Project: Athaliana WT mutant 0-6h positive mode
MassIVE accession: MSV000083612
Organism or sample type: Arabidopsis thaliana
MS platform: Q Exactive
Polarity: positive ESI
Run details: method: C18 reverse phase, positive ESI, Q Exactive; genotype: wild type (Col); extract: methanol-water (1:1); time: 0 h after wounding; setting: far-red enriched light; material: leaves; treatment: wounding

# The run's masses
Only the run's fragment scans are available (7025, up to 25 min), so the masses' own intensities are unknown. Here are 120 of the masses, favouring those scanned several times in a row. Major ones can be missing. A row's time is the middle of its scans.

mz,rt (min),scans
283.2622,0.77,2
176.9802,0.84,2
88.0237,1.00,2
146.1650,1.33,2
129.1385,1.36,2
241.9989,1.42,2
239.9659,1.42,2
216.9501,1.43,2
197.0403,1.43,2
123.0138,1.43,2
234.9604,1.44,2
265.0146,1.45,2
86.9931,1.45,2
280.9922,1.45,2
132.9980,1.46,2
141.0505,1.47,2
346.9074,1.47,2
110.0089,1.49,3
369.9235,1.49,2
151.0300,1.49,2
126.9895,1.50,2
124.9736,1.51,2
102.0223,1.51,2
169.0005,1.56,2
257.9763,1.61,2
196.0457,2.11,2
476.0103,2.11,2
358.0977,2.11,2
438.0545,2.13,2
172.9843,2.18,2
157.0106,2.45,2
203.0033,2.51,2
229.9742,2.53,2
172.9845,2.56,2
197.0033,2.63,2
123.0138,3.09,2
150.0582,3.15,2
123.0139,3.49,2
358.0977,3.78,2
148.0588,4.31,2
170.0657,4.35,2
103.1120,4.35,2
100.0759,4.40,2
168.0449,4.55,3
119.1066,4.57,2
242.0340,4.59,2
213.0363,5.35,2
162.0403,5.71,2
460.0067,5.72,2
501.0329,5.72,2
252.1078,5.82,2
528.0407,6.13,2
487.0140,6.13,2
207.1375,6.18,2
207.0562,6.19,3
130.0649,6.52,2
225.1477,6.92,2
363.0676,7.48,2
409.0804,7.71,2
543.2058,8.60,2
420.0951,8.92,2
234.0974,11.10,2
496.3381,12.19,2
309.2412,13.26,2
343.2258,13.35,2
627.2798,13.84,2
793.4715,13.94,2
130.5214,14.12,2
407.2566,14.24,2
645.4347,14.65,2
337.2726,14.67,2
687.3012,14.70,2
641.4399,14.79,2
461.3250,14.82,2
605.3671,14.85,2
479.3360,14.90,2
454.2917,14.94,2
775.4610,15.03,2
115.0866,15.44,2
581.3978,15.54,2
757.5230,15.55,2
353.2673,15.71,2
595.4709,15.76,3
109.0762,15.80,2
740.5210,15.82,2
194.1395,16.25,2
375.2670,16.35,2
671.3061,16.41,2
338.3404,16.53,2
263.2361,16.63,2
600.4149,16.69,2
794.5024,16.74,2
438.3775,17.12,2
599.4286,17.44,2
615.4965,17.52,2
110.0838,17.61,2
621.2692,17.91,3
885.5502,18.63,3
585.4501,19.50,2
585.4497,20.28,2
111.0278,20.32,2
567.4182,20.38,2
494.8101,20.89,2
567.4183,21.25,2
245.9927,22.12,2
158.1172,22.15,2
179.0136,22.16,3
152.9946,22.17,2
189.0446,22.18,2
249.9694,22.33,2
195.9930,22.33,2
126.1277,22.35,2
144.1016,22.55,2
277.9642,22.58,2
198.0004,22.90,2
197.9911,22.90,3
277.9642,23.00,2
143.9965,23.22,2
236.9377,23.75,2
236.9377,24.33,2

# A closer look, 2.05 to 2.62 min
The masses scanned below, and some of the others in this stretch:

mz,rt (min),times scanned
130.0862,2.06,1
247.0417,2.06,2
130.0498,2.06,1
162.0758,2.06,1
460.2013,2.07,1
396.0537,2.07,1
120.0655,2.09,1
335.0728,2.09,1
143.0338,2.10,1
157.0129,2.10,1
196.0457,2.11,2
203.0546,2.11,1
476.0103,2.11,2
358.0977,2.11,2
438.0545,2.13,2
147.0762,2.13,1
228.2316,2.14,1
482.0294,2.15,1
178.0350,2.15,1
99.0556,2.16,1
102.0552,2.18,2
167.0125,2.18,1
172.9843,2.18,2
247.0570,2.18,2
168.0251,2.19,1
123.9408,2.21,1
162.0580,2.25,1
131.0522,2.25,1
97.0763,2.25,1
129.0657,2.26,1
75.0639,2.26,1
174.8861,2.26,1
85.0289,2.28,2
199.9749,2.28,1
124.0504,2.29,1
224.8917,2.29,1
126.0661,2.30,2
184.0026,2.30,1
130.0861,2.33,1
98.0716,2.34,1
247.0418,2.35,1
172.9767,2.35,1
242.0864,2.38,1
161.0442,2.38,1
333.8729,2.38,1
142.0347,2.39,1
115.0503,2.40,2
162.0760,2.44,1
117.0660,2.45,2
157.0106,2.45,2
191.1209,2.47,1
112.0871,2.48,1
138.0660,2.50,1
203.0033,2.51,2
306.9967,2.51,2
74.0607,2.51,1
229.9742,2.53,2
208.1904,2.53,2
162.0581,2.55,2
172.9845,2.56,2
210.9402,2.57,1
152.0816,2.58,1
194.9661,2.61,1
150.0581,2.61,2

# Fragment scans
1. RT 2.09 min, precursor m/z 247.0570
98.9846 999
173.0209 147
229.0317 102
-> Assigned ions: 173.0209 C3H10O6P+, 98.9846 H4O4P+. Ion C6H16O8P+, likely [M+H]+ of C6H15O8P; structure open.
Possible structures for C6H15O8P [M+H]+ (probability):
  glycero-3-phospho-(1'-glycerol), O=P(O)(OCC(O)CO)OCC(O)CO: 60%
  O=P(O)(OCC(O)CO)OC(CO)CO: 4%
  not listed: 36%

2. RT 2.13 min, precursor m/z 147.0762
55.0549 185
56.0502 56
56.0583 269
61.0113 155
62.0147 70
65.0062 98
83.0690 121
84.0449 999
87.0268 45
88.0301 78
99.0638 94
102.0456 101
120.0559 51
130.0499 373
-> Precursor loses NH3 to 130.0499. Fragments: 130.0499 C5H8NO3+, 84.0449 C4H6NO+, 56.0502 C3H6N+, 55.0549 C4H7+. [M+H]+ of C5H10N2O3; best candidate, uncertain: Glutamine, NC(=O)CCC(N)C(=O)O. Class: Carboxylic acids and derivatives.
Possible structures for C5H10N2O3 [M+H]+ (probability):
  Glutamine, NC(=O)CCC(N)C(=O)O: 50%
  not listed: 50%

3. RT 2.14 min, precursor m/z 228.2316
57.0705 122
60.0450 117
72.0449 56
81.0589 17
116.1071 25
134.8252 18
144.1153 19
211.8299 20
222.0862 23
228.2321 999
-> Assigned ions: 116.1071 C6H14NO+, 72.0449 C3H6NO+, 60.0450 C2H6NO+, 57.0705 C4H9+. Ion C14H30NO+, likely [M+H]+ of C14H29NO; structure open.
Possible structures for C14H29NO [M+H]+ (probability):
  Tetradecanamide, CCCCCCCCCCCCCC(N)=O: 21%
  not listed: 79%

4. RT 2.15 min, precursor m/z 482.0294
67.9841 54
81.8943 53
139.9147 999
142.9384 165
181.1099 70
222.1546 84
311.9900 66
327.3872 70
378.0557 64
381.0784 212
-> Reads as inorganic or metal-containing ion.

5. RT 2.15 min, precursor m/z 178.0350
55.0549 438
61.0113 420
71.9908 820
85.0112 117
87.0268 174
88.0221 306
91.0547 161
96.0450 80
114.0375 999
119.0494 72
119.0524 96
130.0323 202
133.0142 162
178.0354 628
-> Peaks explained: 130.0323 C5H8NOS+, 114.0375 C5H8NS+, 88.0221 C3H6NS+, 71.9908 C2H2NS+, 61.0113 C2H5S+, 55.0549 C4H7+. Ion formula C6H12NOS2+; adduct and structure open.

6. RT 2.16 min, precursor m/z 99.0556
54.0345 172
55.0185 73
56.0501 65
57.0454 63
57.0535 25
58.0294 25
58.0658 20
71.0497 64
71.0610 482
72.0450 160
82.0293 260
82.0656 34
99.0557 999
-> Precursor loses NH3 to 82.0293, HCN to 72.0450, CO to 71.0610, CH3NO to 54.0345. Ion C4H7N2O+, likely [M+H]+ of C4H6N2O; structure open.
Possible structures for C4H6N2O [M+H]+ (probability):
  3-amino-1,3-dihydropyrrol-2-one, NC1C=CNC1=O: 5%
  4,6-dihydro-1H-pyridazin-5-one, O=C1CC=NNC1: 4%
  2,5-diazabicyclo[2.2.0]hexan-3-one, O=C1NC2CNC12: 3%
  4-iminopyrrolidin-2-one, N=C1CNC(=O)C1: 3%
  1,5-diazaspiro[2.3]hexan-4-one, O=C1NCC12CN2: 3%
  not listed: 82%

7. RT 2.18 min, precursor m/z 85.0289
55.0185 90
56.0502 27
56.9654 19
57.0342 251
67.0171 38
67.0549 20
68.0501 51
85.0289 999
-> Precursor loses CO to 57.0342, CH2O to 55.0185. Assigned ions: 57.0342 C3H5O+, 55.0185 C3H3O+. Ion C4H5O2+, likely [M+H]+ of C4H4O2; structure open.
Possible structures for C4H4O2 [M+H]+ (probability):
  2(5H)-Furanone, O=C1C=CCO1: 19%
  not listed: 81%

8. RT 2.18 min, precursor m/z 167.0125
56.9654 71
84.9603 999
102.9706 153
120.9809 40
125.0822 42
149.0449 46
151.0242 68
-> Likely calcium adduct ion: CaC5H7N2O2+.

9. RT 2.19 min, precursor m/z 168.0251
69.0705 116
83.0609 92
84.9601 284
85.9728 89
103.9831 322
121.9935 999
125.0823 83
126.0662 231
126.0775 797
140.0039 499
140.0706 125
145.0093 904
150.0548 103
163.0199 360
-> Unknown.

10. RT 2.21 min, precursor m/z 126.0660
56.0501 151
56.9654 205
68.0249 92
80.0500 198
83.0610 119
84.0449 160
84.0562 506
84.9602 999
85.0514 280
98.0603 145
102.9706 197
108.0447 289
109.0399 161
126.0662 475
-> Precursor loses NH3 to 109.0399, C2H2O to 84.0562, HNCO to 83.0610. Tentative composition C5H8N3O+. This ion alone may not settle the call.

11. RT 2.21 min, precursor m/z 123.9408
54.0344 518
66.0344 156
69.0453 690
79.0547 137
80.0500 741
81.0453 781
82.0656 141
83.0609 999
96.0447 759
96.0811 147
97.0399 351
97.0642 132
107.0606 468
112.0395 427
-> No annotation.

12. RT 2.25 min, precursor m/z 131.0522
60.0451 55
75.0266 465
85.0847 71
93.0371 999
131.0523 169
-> Assigned product ions: 93.0371 C3H9OS+, 75.0266 C3H7S+. Ion formula C6H11OS+; adduct and structure open.

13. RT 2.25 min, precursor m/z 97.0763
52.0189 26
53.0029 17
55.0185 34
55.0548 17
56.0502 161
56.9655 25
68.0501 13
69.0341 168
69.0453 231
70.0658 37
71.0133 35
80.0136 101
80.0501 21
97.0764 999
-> Precursor loses HCN to 70.0658, C2H4 to 69.0453, C2H7N to 52.0189. Assigned product ions: 80.0501 C5H6N+, 70.0658 C4H8N+, 69.0453 C3H5N2+, 56.0502 C3H6N+, 55.0548 C4H7+, 52.0189 C3H2N+. Tentative composition C5H9N2+.

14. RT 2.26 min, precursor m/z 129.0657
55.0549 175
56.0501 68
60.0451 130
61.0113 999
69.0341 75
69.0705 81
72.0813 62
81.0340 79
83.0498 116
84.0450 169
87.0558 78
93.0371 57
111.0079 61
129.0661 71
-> Precursor loses CH3NO to 84.0450. Assigned product ions: 84.0450 C4H6NO+, 60.0451 C2H6NO+, 55.0549 C4H7+. Ion C5H9N2O2+, likely [M+H]+ of C5H8N2O2; structure open. Some main peaks are unassigned, so the spectrum may be mixed.

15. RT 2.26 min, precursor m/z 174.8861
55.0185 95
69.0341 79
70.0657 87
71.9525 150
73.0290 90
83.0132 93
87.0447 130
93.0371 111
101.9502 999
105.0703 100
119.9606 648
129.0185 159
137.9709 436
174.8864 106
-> Unassigned.

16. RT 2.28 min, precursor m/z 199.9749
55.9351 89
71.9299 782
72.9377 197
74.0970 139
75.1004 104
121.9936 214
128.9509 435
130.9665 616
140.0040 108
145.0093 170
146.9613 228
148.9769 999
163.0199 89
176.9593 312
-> Reads as inorganic or metal-containing ion.

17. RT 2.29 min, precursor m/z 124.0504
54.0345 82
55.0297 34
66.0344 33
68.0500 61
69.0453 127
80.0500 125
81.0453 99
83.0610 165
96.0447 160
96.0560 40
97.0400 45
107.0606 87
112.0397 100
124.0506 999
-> Precursor loses HCN to 97.0400, CO to 96.0560, HNCO to 81.0453. Tentative composition C5H6N3O+. This spectrum alone may not be enough to confirm it.

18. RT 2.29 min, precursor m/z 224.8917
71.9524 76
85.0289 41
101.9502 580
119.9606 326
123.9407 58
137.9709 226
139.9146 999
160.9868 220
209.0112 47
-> Reads as inorganic or metal-containing ion.

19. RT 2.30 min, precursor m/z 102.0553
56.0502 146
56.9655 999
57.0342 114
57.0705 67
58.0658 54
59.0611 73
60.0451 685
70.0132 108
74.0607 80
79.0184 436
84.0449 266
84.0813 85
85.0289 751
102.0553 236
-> Precursor loses NH3 to 85.0289, H2O to 84.0449, C2H2O to 60.0451, CH2O2 to 56.0502. Tentative composition C4H8NO2+.

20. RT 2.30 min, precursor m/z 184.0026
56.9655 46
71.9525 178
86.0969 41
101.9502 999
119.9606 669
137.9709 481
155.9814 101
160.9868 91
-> Reads as inorganic or metal-containing ion.

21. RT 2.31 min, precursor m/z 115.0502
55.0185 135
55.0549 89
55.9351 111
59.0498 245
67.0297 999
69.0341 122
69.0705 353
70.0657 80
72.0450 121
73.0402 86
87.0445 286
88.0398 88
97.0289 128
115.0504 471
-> Assigned ions: 72.0450 C3H6NO+, 67.0297 C3H3N2+, 59.0498 C3H7O+, 55.0185 C3H3O+. Ion C4H7N2O2+, likely [M+H]+ of C4H6N2O2; structure open.

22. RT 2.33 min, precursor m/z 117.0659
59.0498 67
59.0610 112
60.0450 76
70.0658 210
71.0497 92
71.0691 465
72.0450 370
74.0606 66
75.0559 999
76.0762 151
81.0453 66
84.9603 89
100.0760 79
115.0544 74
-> Precursor loses C2H2O to 75.0559, CH3NO to 72.0450. Peaks explained: 75.0559 C2H7N2O+, 72.0450 C3H6NO+. Ion C4H9N2O2+, likely [M+H]+ of C4H8N2O2; structure open.
Possible structures for C4H8N2O2 [M+H]+ (probability):
  N-ethyl-N-nitrosoacetamide, CCN(N=O)C(C)=O: 5%
  CC(=O)NNC(C)=O: 5%
  not listed: 90%

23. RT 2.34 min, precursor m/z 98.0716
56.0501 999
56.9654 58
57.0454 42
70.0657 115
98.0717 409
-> Ion C4H8N3+, likely [M+H]+ of C4H7N3; structure open.

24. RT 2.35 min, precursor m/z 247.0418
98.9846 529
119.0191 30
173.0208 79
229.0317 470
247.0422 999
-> Precursor loses H2O to 229.0317. Ion C7H12NaO8+, likely [M+Na]+ of C7H12O8; structure open. This scan alone may not settle the call.
Possible structures for C7H12O8 [M+Na]+ (probability):
  2,3,4,5,6-pentahydroxy-7-oxoheptanoic acid, O=CC(O)C(O)C(O)C(O)C(O)C(=O)O: 8%
  2,3-dihydroxy-3-(3,4,5-trihydroxyoxolan-2-yl)propanoic acid, O=C(O)C(O)C(O)C1OC(O)C(O)C1O: 6%
  2,3,4,5-tetrahydroxyheptanedioic acid, O=C(O)CC(O)C(O)C(O)C(O)C(=O)O: 4%
  not listed: 82%

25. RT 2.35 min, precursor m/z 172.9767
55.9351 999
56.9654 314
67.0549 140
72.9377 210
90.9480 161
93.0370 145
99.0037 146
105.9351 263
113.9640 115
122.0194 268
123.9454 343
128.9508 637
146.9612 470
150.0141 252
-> Likely iron adduct ion: FeC5H6N2Na+.

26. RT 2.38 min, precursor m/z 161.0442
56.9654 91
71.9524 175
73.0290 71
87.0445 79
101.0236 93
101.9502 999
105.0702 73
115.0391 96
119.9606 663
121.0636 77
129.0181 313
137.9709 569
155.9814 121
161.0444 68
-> Precursor loses CH4O to 129.0181. Assigned product ions: 129.0181 C5H5O4+, 115.0391 C5H7O3+, 101.0236 C4H5O3+, 87.0445 C4H7O2+, 73.0290 C3H5O2+. Ion C6H9O5+, likely [M+H]+ of C6H8O5; structure open. Some main peaks are unassigned, so the spectrum may be mixed.

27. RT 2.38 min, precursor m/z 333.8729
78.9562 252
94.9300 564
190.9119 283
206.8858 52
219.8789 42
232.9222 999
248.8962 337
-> Reads as inorganic or metal-containing ion.

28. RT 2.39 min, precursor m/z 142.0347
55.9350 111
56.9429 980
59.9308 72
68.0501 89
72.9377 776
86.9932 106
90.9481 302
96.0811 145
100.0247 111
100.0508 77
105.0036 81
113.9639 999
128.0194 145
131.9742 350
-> Precursor loses C2H2O to 100.0247. Low-mass fragments fit 68.0501 C4H6N+.

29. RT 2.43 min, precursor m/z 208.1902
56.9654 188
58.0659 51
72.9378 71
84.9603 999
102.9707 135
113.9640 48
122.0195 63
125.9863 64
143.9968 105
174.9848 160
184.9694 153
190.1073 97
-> Reads as inorganic or metal-containing ion.

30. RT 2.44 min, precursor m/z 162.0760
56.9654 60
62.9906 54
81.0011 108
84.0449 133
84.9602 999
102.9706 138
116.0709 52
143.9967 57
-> Fragments: 116.0709 C5H10NO2+, 84.0449 C4H6NO+. Ion C6H12NO4+, likely [M+H]+ of C6H11NO4; structure open. Some main peaks are unassigned, so the spectrum may be mixed.

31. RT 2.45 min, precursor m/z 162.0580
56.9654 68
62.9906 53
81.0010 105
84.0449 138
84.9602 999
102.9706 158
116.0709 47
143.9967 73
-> Fragments: 116.0709 C5H10NO2+, 84.0449 C4H6NO+, 81.0010 CH5O2S+, 62.9906 CH3OS+. Tentative composition C6H12NO2S+. Some main peaks are unassigned, so the spectrum may be mixed.

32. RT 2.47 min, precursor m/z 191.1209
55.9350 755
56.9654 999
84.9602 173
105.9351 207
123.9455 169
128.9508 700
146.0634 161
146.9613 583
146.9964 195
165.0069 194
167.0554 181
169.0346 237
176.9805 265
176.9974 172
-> Precursor loses C2H7N to 146.0634.

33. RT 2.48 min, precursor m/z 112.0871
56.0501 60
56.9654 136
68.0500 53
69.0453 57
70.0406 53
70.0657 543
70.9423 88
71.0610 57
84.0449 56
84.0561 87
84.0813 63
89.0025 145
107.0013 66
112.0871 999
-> Precursor loses C2H4 to 84.0561. Ion C5H10N3+, likely [M+H]+ of C5H9N3; structure open. This scan alone may not settle the call.

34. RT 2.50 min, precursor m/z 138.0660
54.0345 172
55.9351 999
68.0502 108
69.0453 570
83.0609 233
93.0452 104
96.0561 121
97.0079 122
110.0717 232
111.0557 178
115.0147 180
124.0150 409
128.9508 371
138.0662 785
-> Precursor loses HCN to 111.0557, CO to 110.0717, C2H2O to 96.0561, CH3NO to 93.0452. Tentative composition C6H8N3O+. This ion alone may not settle the call.

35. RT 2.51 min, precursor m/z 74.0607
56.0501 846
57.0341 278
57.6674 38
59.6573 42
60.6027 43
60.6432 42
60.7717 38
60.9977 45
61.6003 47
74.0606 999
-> Precursor loses NH3 to 57.0341, H2O to 56.0501. Assigned product ions: 57.0341 C3H5O+, 56.0501 C3H6N+. Tentative composition C3H8NO+.
Possible structures for C3H7NO [M+H]+ (probability):
  N-Methylacetamide, CNC(C)=O: 6%
  Propanamide, CCC(N)=O: 6%
  3-aminoprop-2-en-1-ol, NC=CCO: 5%
  2-aminoprop-2-en-1-ol, C=C(N)CO: 5%
  1-(methylideneamino)ethanol, C=NC(C)O: 4%
  not listed: 74%

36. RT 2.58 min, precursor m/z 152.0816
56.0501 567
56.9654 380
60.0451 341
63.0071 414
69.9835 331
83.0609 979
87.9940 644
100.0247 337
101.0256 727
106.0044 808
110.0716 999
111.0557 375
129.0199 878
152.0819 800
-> Precursor loses C2H2O to 110.0716. Fragment formulas: 111.0557 C5H7N2O+, 110.0716 C5H8N3+, 83.0609 C4H7N2+, 60.0451 C2H6NO+, 56.0501 C3H6N+. Tentative composition C7H10N3O+.

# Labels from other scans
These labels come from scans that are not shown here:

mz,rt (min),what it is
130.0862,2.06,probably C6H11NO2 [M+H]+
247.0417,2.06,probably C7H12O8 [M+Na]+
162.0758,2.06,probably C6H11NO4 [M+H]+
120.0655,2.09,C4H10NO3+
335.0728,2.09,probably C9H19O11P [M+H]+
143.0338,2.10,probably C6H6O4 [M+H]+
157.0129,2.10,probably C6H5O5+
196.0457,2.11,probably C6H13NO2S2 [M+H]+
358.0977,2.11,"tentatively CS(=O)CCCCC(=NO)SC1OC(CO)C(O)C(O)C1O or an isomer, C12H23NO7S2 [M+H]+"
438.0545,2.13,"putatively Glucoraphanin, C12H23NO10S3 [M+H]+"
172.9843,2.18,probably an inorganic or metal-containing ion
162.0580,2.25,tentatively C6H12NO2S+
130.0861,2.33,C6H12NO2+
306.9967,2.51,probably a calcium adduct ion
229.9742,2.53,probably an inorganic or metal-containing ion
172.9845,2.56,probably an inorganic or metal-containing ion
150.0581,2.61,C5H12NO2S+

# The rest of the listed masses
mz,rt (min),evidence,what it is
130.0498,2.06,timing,probably [M+H-NH3]+ of the molecule that gives 147.0762 (tentatively Glutamine)
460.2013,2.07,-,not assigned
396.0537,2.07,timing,probably [M+K]+ of the molecule that gives 358.0977 (tentatively CS(=O)CCCCC(=NO)SC1OC(CO)C(O)C(O)C1O or an isomer)
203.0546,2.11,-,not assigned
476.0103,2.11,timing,probably [M+K]+ of the molecule that gives 438.0545 (putatively Glucoraphanin)
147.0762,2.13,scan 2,"tentatively Glutamine, C5H10N2O3 [M+H]+"
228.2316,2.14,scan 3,probably C14H29NO [M+H]+
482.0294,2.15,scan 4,probably an inorganic or metal-containing ion
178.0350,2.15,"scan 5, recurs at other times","C6H12NOS2+ (perhaps background, or a peak's tail)"
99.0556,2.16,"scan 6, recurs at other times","probably C4H6N2O [M+H]+ (perhaps background, or a peak's tail)"
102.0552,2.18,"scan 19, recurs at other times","tentatively C4H8NO2+ (perhaps background, or a peak's tail)"
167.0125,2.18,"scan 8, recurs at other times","probably a calcium adduct ion (perhaps background, or a peak's tail)"
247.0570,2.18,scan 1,probably C6H15O8P [M+H]+
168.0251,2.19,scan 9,not assigned
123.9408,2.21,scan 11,not assigned
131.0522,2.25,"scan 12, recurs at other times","C6H11OS+ (perhaps background, or a peak's tail)"
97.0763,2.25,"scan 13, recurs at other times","tentatively C5H9N2+ (perhaps background, or a peak's tail)"
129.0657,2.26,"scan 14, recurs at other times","probably C5H8N2O2 [M+H]+ (the spectrum may be mixed) (perhaps background, or a peak's tail)"
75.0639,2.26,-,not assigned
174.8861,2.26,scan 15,not assigned
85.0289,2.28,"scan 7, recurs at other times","probably C4H4O2 [M+H]+ (perhaps background, or a peak's tail)"
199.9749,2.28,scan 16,probably an inorganic or metal-containing ion
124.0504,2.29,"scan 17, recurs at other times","tentatively C5H6N3O+ (perhaps background, or a peak's tail)"
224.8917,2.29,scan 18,probably an inorganic or metal-containing ion
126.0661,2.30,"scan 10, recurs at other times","tentatively C5H8N3O+ (perhaps background, or a peak's tail)"
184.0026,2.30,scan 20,probably an inorganic or metal-containing ion
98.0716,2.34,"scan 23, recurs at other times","probably C4H7N3 [M+H]+ (perhaps background, or a peak's tail)"
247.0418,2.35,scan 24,probably C7H12O8 [M+Na]+
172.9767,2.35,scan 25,probably an iron adduct ion
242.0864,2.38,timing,probably [M+NH4]+ of the molecule that gives 247.0418 (C7H12O8)
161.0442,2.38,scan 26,probably C6H8O5 [M+H]+ (the spectrum may be mixed)
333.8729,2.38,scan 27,probably an inorganic or metal-containing ion
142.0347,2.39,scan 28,not assigned
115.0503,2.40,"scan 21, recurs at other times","probably C4H6N2O2 [M+H]+ (perhaps background, or a peak's tail)"
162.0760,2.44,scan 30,probably C6H11NO4 [M+H]+ (the spectrum may be mixed)
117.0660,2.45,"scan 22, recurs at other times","probably C4H8N2O2 [M+H]+ (perhaps background, or a peak's tail)"
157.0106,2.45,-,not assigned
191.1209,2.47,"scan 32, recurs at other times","not assigned (perhaps background, or a peak's tail)"
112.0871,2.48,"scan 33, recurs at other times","probably C5H9N3 [M+H]+ (perhaps background, or a peak's tail)"
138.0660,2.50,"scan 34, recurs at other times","tentatively C6H8N3O+ (perhaps background, or a peak's tail)"
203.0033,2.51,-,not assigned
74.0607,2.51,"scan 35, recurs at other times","tentatively C3H8NO+ (perhaps background, or a peak's tail)"
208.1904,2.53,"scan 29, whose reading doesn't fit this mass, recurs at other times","not assigned (perhaps background, or a peak's tail)"
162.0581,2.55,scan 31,tentatively C6H12NO2S+ (the spectrum may be mixed)
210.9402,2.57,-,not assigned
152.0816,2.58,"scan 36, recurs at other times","tentatively C7H10N3O+ (perhaps background, or a peak's tail)"
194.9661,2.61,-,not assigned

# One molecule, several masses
- At 2.11 min, 2 masses probably come from one molecule, tentatively CS(=O)CCCCC(=NO)SC1OC(CO)C(O)C(O)C1O or an isomer (C12H23NO7S2): 358.0977 [M+H]+ and 396.0537 [M+K]+.
- At 2.13 min, 2 masses probably come from one molecule, putatively Glucoraphanin (C12H23NO10S3): 438.0545 [M+H]+ and 476.0103 [M+K]+.
- At 2.13 min, 2 masses probably come from one molecule, tentatively Glutamine (C5H10N2O3): 147.0762 [M+H]+ and 130.0498 [M+H-NH3]+.
- At 2.35 min, 2 masses probably come from one molecule, C7H12O8: 247.0418 [M+Na]+ and 242.0864 [M+NH4]+.